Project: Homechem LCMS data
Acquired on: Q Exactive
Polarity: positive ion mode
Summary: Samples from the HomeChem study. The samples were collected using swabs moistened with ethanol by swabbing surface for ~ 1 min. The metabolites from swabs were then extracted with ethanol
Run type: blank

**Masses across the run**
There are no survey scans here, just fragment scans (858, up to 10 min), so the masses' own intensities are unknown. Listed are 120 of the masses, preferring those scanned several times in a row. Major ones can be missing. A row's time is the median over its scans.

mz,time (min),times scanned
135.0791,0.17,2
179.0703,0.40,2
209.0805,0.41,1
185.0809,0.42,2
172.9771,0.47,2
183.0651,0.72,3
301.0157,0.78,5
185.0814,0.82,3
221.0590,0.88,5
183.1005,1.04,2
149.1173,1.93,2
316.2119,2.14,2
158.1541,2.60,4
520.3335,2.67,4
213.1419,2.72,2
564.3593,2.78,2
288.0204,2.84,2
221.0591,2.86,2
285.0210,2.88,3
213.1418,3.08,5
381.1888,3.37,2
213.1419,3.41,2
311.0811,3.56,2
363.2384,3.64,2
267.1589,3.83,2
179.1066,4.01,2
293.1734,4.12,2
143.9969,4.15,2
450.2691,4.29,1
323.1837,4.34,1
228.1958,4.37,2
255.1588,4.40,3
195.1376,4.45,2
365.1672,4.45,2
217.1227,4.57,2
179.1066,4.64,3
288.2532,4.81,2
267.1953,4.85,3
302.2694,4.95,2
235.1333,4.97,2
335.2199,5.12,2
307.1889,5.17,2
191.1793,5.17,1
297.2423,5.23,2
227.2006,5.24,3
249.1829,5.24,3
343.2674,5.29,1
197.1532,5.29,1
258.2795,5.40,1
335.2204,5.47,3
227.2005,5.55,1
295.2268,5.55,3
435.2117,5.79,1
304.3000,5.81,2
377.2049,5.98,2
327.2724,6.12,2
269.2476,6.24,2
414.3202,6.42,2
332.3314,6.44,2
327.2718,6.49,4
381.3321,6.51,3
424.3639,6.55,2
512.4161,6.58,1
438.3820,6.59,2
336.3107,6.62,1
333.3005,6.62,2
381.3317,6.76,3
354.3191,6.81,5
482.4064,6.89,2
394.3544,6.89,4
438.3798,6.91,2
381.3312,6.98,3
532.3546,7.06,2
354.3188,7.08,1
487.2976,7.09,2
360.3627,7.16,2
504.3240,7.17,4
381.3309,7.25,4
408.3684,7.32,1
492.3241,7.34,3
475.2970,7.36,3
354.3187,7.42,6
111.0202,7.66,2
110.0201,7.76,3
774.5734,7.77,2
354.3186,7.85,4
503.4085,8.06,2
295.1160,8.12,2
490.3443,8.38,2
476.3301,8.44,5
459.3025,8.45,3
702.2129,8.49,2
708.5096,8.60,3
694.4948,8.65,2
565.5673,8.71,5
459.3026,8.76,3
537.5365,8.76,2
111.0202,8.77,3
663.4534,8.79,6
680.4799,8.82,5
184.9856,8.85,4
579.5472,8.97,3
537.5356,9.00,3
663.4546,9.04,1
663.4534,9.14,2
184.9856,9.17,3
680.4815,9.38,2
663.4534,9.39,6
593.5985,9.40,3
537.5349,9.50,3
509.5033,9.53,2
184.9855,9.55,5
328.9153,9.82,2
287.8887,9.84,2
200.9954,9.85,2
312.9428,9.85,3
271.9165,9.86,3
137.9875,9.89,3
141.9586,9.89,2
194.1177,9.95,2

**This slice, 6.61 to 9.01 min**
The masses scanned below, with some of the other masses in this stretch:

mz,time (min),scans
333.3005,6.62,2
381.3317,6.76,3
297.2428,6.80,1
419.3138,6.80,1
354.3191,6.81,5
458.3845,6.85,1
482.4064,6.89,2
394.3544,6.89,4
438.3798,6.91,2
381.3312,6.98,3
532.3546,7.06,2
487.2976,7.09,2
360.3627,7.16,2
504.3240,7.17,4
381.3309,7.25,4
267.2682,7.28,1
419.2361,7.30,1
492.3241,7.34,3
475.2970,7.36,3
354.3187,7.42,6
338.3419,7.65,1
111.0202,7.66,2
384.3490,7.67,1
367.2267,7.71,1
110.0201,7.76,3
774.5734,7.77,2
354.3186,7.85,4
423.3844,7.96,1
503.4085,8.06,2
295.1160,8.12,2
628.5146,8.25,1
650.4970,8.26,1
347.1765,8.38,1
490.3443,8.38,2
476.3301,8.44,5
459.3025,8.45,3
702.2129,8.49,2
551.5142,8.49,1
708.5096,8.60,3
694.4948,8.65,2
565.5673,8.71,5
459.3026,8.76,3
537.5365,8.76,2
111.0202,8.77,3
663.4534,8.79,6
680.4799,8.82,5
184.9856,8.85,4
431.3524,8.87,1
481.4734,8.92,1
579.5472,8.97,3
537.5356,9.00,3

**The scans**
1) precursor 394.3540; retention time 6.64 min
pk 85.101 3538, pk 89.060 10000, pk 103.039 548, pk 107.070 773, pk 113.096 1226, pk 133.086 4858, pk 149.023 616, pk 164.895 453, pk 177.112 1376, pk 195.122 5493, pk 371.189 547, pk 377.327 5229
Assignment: Likely formula C21H44O5 ([M+NH4]+, ion C21H48NO5+). Likely class: Organooxygen compounds.
Candidates for C21H44O5 [M+NH4]+, with the chance of each:
  2-[2-[2-(2-tridecoxyethoxy)ethoxy]ethoxy]ethanol, CCCCCCCCCCCCCOCCOCCOCCOCCO, p=39%
  2-[2-[2-[2-(11-methyldodecoxy)ethoxy]ethoxy]ethoxy]ethanol, CC(C)CCCCCCCCCCOCCOCCOCCOCCO, p=11%
  CCCCCCCCCC(C)CCOCCOCCOCCOCCO (in silico), p=3%
  not listed, p=47%
Peaks:
  m/z 85.101 C6H13+
  m/z 103.039 C4H7O3+
  m/z 107.070 C4H11O3+
  m/z 113.096 C7H13O+
  m/z 195.122 C8H19O5+
  m/z 377.327 C21H45O5+ (NH3 lost)

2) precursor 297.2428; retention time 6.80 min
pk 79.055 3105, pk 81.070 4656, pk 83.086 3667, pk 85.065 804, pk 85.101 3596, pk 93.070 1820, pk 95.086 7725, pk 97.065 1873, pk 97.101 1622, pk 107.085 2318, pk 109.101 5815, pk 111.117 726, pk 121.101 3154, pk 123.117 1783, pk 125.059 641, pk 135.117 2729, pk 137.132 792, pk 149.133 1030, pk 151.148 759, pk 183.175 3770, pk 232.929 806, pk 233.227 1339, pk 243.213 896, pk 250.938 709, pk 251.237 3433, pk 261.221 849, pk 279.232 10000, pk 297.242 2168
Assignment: Ion formula C18H33O3+; adduct and structure open.
Peaks:
  m/z 79.055 C6H7+
  m/z 81.070 C6H9+
  m/z 83.086 C6H11+
  m/z 85.065 C5H9O+
  m/z 85.101 C6H13+
  m/z 93.070 C7H9+
  m/z 95.086 C7H11+
  m/z 97.065 C6H9O+
  m/z 97.101 C7H13+
  m/z 107.085 C8H11+
  m/z 109.101 C8H13+
  m/z 111.117 C8H15+
  m/z 121.101 C9H13+
  m/z 123.117 C9H15+
  m/z 125.059 C7H9O2+
  m/z 135.117 C10H15+
  m/z 137.132 C10H17+
  m/z 149.133 C11H17+
  m/z 151.148 C11H19+
  m/z 183.175 C12H23O+
  m/z 233.227 C17H29+ (CH2O2 + H2O lost)
  m/z 251.237 C17H31O+ (CH2O2 lost)
  m/z 261.221 C18H29O+ (2 H2O lost)
  m/z 279.232 C18H31O2+ (H2O lost)
  m/z 297.242 C18H33O3+ precursor

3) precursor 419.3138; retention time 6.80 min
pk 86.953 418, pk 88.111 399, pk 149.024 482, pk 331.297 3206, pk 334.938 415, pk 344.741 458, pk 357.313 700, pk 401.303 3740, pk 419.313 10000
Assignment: Likely formula C24H44O4 ([M+Na]+, ion C24H44NaO4+).
Peaks:
  m/z 331.297 C21H40NaO+ (C3H4O3 lost)
  m/z 357.313 C23H42NaO+ (CH2O3 lost)
  m/z 401.303 C24H42NaO3+ (H2O lost)
  m/z 419.313 C24H44NaO4+ precursor

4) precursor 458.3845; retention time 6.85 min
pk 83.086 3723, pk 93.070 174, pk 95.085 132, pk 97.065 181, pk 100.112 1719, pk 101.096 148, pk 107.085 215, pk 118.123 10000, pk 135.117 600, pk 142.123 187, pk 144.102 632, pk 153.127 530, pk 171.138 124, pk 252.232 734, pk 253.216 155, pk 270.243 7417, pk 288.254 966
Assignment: Ion formula C26H52NO5+; adduct and structure open. Likely class: Fatty Acyls.
Peaks:
  m/z 83.086 C6H11+
  m/z 100.112 C6H14N+
  m/z 118.123 C6H16NO+
  m/z 135.117 C10H15+
  m/z 144.102 C7H14NO2+
  m/z 153.127 C10H17O+
  m/z 252.232 C16H30NO+
  m/z 270.243 C16H32NO2+
  m/z 288.254 C16H34NO3+

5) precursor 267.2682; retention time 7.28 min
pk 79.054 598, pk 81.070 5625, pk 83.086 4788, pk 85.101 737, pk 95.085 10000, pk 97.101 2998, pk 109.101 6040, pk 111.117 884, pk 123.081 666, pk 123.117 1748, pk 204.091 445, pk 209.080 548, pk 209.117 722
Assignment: Ion formula C18H35O+; adduct and structure open.
Candidates for C18H36O2 [M+H-H2O]+, with the chance of each:
  stearic acid, CCCCCCCCCCCCCCCCCC(=O)O, p=10%
  not listed, p=90%
Peaks:
  m/z 79.054 C6H7+
  m/z 81.070 C6H9+
  m/z 83.086 C6H11+
  m/z 85.101 C6H13+
  m/z 95.085 C7H11+
  m/z 97.101 C7H13+
  m/z 109.101 C8H13+
  m/z 111.117 C8H15+
  m/z 123.117 C9H15+

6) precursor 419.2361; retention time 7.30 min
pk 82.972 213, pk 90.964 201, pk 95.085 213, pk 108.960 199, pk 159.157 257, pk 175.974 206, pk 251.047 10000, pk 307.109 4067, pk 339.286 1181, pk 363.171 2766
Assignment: Ion formula C24H36O4P+; adduct and structure open. Likely class: Organic phosphoric acids and derivatives. Possibly formed in the source.
Peaks:
  m/z 251.047 C12H12O4P+
  m/z 307.109 C16H20O4P+
  m/z 363.171 C20H28O4P+ (C4H8 lost)

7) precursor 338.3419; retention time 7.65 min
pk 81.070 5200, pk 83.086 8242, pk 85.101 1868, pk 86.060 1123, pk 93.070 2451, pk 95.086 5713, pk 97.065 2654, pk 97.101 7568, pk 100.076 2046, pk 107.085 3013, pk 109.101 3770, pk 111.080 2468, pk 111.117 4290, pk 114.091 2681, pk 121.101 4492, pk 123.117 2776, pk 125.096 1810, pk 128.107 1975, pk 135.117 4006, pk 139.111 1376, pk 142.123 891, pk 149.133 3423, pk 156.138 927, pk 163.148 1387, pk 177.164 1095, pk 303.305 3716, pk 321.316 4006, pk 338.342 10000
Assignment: Ion formula C22H44NO+; adduct and structure open. Likely class: Fatty Acyls.
Peaks:
  m/z 81.070 C6H9+
  m/z 83.086 C6H11+
  m/z 85.101 C6H13+
  m/z 86.060 C4H8NO+
  m/z 93.070 C7H9+
  m/z 95.086 C7H11+
  m/z 97.065 C6H9O+
  m/z 97.101 C7H13+
  m/z 100.076 C5H10NO+
  m/z 107.085 C8H11+
  m/z 109.101 C8H13+
  m/z 111.080 C7H11O+
  m/z 111.117 C8H15+
  m/z 114.091 C6H12NO+
  m/z 121.101 C9H13+
  m/z 123.117 C9H15+
  m/z 125.096 C8H13O+
  m/z 128.107 C7H14NO+
  m/z 135.117 C10H15+
  m/z 139.111 C9H15O+
  m/z 142.123 C8H16NO+
  m/z 149.133 C11H17+
  m/z 156.138 C9H18NO+
  m/z 163.148 C12H19+
  m/z 177.164 C13H21+
  m/z 303.305 C22H39+ (H2O + NH3 lost)
  m/z 321.316 C22H41O+ (NH3 lost)
  m/z 338.342 C22H44NO+ precursor

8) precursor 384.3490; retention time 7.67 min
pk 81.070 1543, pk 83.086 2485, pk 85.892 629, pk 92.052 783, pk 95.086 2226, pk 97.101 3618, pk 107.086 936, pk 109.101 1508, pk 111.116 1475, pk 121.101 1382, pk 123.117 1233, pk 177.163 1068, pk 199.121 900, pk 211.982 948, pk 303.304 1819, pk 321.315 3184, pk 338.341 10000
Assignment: Likely formula C23H45NO3 ([M+H]+, ion C23H46NO3+).
Candidates for C23H45NO3 [M+H]+, with the chance of each:
  23-amino-23-oxotricosanoic acid, NC(=O)CCCCCCCCCCCCCCCCCCCCCC(=O)O, p=14%
  not listed, p=86%
Peaks:
  m/z 81.070 C6H9+
  m/z 83.086 C6H11+
  m/z 95.086 C7H11+
  m/z 97.101 C7H13+
  m/z 107.086 C8H11+
  m/z 109.101 C8H13+
  m/z 111.116 C8H15+
  m/z 121.101 C9H13+
  m/z 123.117 C9H15+
  m/z 177.163 C13H21+
  m/z 303.304 C22H39+
  m/z 321.315 C22H41O+ (CH5NO2 lost)
  m/z 338.341 C22H44NO+ (CH2O2 lost)

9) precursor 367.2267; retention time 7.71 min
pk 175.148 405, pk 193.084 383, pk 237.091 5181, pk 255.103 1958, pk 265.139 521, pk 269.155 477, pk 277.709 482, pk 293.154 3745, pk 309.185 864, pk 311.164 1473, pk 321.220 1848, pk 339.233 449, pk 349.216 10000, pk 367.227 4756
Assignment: Ion formula C24H31O3+; adduct and structure open.
Peaks:
  m/z 175.148 C13H19+
  m/z 237.091 C16H13O2+
  m/z 255.103 C16H15O3+
  m/z 269.155 C18H21O2+ (C6H10O lost)
  m/z 293.154 C20H21O2+ (C4H10O lost)
  m/z 309.185 C21H25O2+ (C3H6O lost)
  m/z 311.164 C20H23O3+ (C4H8 lost)
  m/z 321.220 C23H29O+ (CH2O2 lost)
  m/z 339.233 C23H31O2+ (CO lost)
  m/z 349.216 C24H29O2+ (H2O lost)
  m/z 367.227 C24H31O3+ precursor

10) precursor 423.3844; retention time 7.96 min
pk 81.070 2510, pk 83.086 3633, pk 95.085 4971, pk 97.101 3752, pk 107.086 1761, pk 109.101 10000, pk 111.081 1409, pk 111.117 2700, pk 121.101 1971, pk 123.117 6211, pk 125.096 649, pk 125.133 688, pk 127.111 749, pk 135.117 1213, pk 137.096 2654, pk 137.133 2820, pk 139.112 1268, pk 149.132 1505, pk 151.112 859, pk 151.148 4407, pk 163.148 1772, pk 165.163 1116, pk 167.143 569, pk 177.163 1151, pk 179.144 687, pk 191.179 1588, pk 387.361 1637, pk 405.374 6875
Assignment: Ion formula probably C27H51O3+.
Peaks:
  m/z 81.070 C6H9+
  m/z 83.086 C6H11+
  m/z 95.085 C7H11+
  m/z 97.101 C7H13+
  m/z 107.086 C8H11+
  m/z 109.101 C8H13+
  m/z 111.081 C7H11O+
  m/z 111.117 C8H15+
  m/z 121.101 C9H13+
  m/z 123.117 C9H15+
  m/z 125.096 C8H13O+
  m/z 125.133 C9H17+
  m/z 127.111 C8H15O+
  m/z 135.117 C10H15+
  m/z 137.096 C9H13O+
  m/z 137.133 C10H17+
  m/z 139.112 C9H15O+
  m/z 149.132 C11H17+
  m/z 151.112 C10H15O+
  m/z 151.148 C11H19+
  m/z 163.148 C12H19+
  m/z 165.163 C12H21+
  m/z 167.143 C11H19O+
  m/z 177.163 C13H21+
  m/z 179.144 C12H19O+
  m/z 191.179 C14H23+
  m/z 387.361 C27H47O+ (2 H2O lost)
  m/z 405.374 C27H49O2+ (H2O lost)

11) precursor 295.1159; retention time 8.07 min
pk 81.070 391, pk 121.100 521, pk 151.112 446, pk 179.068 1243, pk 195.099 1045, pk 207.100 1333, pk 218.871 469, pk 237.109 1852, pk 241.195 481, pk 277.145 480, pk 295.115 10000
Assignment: Ion formula C13H20NaO6+; adduct and structure open.
Peaks:
  m/z 81.070 C6H9+
  m/z 151.112 C10H15O+
  m/z 179.068 C8H12NaO3+
  m/z 195.099 C9H16NaO3+
  m/z 207.100 C10H16NaO3+ (C3H4O3 lost)
  m/z 237.109 C11H18NaO4+ (C2H2O2 lost)
  m/z 295.115 C13H20NaO6+ precursor

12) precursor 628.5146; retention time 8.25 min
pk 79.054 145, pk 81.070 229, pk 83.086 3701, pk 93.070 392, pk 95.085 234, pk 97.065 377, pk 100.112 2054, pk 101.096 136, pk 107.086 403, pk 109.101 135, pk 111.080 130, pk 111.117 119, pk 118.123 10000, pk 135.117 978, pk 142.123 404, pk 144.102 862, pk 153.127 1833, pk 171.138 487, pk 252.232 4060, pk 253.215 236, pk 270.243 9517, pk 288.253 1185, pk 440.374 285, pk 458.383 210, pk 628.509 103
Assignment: Ion formula C36H70NO7+; adduct and structure open.
Peaks:
  m/z 83.086 C6H11+
  m/z 100.112 C6H14N+
  m/z 107.086 C8H11+
  m/z 118.123 C6H16NO+
  m/z 135.117 C10H15+
  m/z 142.123 C8H16NO+
  m/z 144.102 C7H14NO2+
  m/z 153.127 C10H17O+
  m/z 171.138 C10H19O2+
  m/z 252.232 C16H30NO+
  m/z 270.243 C16H32NO2+
  m/z 288.253 C16H34NO3+
  m/z 628.509 C36H70NO7+ precursor

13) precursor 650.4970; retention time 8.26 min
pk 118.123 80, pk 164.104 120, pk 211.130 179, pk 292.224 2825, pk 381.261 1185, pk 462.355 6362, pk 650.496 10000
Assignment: Likely formula C36H69NO7 ([M+Na]+, ion C36H69NNaO7+).
Peaks:
  m/z 292.224 C16H31NNaO2+
  m/z 381.261 C20H38NaO5+
  m/z 462.355 C26H49NNaO4+
  m/z 650.496 C36H69NNaO7+ precursor

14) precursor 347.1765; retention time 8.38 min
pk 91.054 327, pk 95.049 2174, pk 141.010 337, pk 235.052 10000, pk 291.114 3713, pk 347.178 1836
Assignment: Likely formula C20H27O3P ([M+H]+, ion C20H28O3P+).
Candidates for C20H27O3P [M+H]+, with the chance of each:
  CC(C)(C)c1ccc(O[PH](=O)Oc2ccc(C(C)(C)C)cc2)cc1 (in silico), p=11%
  bis(4-butan-2-ylphenyl) hydrogen phosphite, CCC(C)c1ccc(OP(O)Oc2ccc(C(C)CC)cc2)cc1, p=6%
  bis(3-tert-butylphenyl) hydrogen phosphite, CC(C)(C)c1cccc(OP(O)Oc2cccc(C(C)(C)C)c2)c1, p=4%
  CC(C)(C)c1ccccc1O[PH](=O)Oc1ccccc1C(C)(C)C (in silico), p=3%
  (4-tert-butylphenoxy)-(4-tert-butylphenyl)phosphinic acid, CC(C)(C)c1ccc(OP(=O)(O)c2ccc(C(C)(C)C)cc2)cc1, p=3%
  not listed, p=73%
Peaks:
  m/z 235.052 C12H12O3P+
  m/z 291.114 C16H20O3P+ (C4H8 lost)
  m/z 347.178 C20H28O3P+ precursor

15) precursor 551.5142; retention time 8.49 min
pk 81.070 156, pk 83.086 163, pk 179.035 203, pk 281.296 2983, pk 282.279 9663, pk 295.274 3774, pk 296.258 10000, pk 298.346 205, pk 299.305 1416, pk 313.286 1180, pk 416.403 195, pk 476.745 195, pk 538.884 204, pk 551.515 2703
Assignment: Ion formula probably C34H67N2O3+.
Peaks:
  m/z 281.296 C18H37N2+
  m/z 282.279 C18H36NO+
  m/z 295.274 C18H35N2O+
  m/z 296.258 C18H34NO2+
  m/z 299.305 C18H39N2O+
  m/z 313.286 C18H37N2O2+
  m/z 551.515 C34H67N2O3+ precursor

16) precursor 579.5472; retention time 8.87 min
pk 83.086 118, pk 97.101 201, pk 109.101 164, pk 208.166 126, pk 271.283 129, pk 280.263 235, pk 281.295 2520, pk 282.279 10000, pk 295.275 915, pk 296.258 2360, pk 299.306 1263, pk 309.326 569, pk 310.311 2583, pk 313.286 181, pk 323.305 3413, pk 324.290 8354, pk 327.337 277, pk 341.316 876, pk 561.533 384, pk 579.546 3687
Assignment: Likely formula C36H70N2O3 ([M+H]+, ion C36H71N2O3+). Likely class: Fatty Acyls.
Candidates for C36H70N2O3 [M+H]+, with the chance of each:
  CCCCCCCCCCCCCCCC(=O)NCCN(C(C)=O)C(=O)CCCCCCCCCCCCCCC (in silico), p=22%
  not listed, p=78%
Peaks:
  m/z 281.295 C18H37N2+
  m/z 282.279 C18H36NO+
  m/z 295.275 C18H35N2O+
  m/z 296.258 C18H34NO2+
  m/z 299.306 C18H39N2O+
  m/z 309.326 C20H41N2+
  m/z 310.311 C20H40NO+
  m/z 323.305 C20H39N2O+
  m/z 324.290 C20H38NO2+
  m/z 341.316 C20H41N2O2+
  m/z 579.546 C36H71N2O3+ precursor

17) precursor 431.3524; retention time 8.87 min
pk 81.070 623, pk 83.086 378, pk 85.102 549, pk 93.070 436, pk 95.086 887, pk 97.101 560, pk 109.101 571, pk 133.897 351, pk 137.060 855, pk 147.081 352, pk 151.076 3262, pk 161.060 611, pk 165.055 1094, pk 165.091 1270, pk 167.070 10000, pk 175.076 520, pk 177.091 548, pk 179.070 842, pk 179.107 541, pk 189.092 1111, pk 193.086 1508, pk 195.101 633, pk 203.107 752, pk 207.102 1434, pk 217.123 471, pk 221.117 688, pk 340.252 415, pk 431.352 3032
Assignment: Ion formula C28H47O3+; adduct and structure open.
Peaks:
  m/z 81.070 C6H9+
  m/z 85.102 C6H13+
  m/z 93.070 C7H9+
  m/z 95.086 C7H11+
  m/z 97.101 C7H13+
  m/z 109.101 C8H13+
  m/z 137.060 C8H9O2+
  m/z 151.076 C9H11O2+
  m/z 161.060 C10H9O2+
  m/z 165.055 C9H9O3+
  m/z 165.091 C10H13O2+
  m/z 167.070 C9H11O3+
  m/z 175.076 C11H11O2+
  m/z 177.091 C11H13O2+
  m/z 179.070 C10H11O3+
  m/z 179.107 C11H15O2+
  m/z 189.092 C12H13O2+
  m/z 193.086 C11H13O3+
  m/z 195.101 C11H15O3+
  m/z 203.107 C13H15O2+
  m/z 207.102 C12H15O3+
  m/z 217.123 C14H17O2+
  m/z 221.117 C13H17O3+
  m/z 431.352 C28H47O3+ precursor

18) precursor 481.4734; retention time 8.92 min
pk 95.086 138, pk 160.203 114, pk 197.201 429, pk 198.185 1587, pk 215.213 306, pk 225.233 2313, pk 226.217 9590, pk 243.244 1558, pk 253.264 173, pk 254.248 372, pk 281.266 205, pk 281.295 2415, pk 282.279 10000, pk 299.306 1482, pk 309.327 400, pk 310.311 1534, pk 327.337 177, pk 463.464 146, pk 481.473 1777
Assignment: Likely formula C30H60N2O2 ([M+H]+, ion C30H61N2O2+).
Candidates for C30H60N2O2 [M+H]+, with the chance of each:
  CCCCCCCCCCCCCCCC(=O)NCCNC(=O)CCCCCCCCCCC (in silico), p=18%
  not listed, p=82%
Peaks:
  m/z 197.201 C12H25N2+
  m/z 198.185 C12H24NO+
  m/z 225.233 C14H29N2+
  m/z 226.217 C14H28NO+
  m/z 243.244 C14H31N2O+
  m/z 281.295 C18H37N2+
  m/z 282.279 C18H36NO+
  m/z 299.306 C18H39N2O+
  m/z 309.327 C20H41N2+
  m/z 310.311 C20H40NO+
  m/z 481.473 C30H61N2O2+ precursor

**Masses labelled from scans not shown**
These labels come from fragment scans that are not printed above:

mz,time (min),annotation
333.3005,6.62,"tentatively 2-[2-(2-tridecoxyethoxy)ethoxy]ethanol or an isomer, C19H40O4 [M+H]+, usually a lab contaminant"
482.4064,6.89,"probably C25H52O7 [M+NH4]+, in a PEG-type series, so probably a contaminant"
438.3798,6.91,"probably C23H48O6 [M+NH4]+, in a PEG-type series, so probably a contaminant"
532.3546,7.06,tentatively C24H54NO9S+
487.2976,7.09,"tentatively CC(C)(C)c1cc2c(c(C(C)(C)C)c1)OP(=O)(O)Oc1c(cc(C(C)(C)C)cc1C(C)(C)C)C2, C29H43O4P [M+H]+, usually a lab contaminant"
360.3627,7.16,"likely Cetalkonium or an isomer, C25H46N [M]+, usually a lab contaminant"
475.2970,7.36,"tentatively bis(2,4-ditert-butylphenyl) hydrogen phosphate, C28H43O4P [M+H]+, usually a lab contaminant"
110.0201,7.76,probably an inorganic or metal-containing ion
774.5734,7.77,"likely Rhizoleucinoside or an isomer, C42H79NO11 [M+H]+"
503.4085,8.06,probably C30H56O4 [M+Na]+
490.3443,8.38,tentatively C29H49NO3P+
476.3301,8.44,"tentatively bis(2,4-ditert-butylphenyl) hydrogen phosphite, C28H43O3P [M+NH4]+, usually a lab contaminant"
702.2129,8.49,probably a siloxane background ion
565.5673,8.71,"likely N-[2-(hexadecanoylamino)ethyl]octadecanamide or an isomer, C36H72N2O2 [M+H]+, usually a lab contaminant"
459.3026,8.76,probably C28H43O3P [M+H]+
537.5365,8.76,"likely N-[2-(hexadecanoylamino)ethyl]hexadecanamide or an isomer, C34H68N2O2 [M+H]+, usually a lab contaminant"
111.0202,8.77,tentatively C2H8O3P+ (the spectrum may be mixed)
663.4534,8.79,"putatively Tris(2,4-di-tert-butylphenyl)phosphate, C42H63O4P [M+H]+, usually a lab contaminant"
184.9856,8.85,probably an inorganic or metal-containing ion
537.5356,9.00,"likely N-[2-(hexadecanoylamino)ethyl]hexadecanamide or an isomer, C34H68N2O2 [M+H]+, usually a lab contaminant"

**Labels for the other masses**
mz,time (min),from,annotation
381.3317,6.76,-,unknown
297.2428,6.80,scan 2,C18H33O3+
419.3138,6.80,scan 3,probably C24H44O4 [M+Na]+
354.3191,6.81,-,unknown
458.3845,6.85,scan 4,C26H52NO5+
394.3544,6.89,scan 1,"probably C21H44O5 [M+NH4]+, in a PEG-type series, so probably a contaminant"
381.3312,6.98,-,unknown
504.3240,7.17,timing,"probably [M+NH4]+ of the molecule that gives 487.2976 (C29H43O4P), usually a lab contaminant"
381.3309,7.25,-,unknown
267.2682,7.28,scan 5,C18H35O+
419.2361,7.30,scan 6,C24H36O4P+
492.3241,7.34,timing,"probably [M+NH4]+ of the molecule that gives 475.2970 (C28H43O4P), usually a lab contaminant"
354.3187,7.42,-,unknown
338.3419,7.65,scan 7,C22H44NO+
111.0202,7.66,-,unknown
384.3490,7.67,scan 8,probably C23H45NO3 [M+H]+
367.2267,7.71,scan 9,C24H31O3+
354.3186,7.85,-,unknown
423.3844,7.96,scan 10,tentatively C27H51O3+
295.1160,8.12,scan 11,C13H20NaO6+
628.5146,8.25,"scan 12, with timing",probably [M+H]+ of the molecule that gives 650.4970 (C36H69NO7)
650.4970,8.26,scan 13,probably C36H69NO7 [M+Na]+
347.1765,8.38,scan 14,probably C20H27O3P [M+H]+
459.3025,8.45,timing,"probably [M+H]+ of the molecule that gives 476.3301 (C28H43O3P), usually a lab contaminant"
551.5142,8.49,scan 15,tentatively C34H67N2O3+
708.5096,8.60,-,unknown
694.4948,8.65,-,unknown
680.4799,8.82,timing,"probably [M+NH4]+ of the molecule that gives 663.4534 (putatively Tris(2,4-di-tert-butylphenyl)phosphate), usually a lab contaminant"
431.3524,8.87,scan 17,C28H47O3+
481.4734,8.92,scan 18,probably C30H60N2O2 [M+H]+
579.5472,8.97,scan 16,probably C36H70N2O3 [M+H]+

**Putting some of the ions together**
- At 7.09 min, 2 masses probably come from one molecule, tentatively CC(C)(C)c1cc2c(c(C(C)(C)C)c1)OP(=O)(O)Oc1c(cc(C(C)(C)C)cc1C(C)(C)C)C2 (C29H43O4P), usually a lab contaminant: 487.2976 [M+H]+ and 504.3240 [M+NH4]+.
- At 7.36 min, 2 masses probably come from one molecule, tentatively bis(2,4-ditert-butylphenyl) hydrogen phosphate (C28H43O4P), usually a lab contaminant: 475.2970 [M+H]+ and 492.3241 [M+NH4]+.
- At 8.26 min, 2 masses probably come from one molecule, C36H69NO7: 650.4970 [M+Na]+ and 628.5146 [M+H]+.
- At 8.44 min, 2 masses probably come from one molecule, tentatively bis(2,4-ditert-butylphenyl) hydrogen phosphite (C28H43O3P), usually a lab contaminant: 476.3301 [M+NH4]+ and 459.3025 [M+H]+.
- At 8.79 min, 2 masses probably come from one molecule, putatively Tris(2,4-di-tert-butylphenyl)phosphate (C42H63O4P), usually a lab contaminant: 663.4534 [M+H]+ and 680.4799 [M+NH4]+.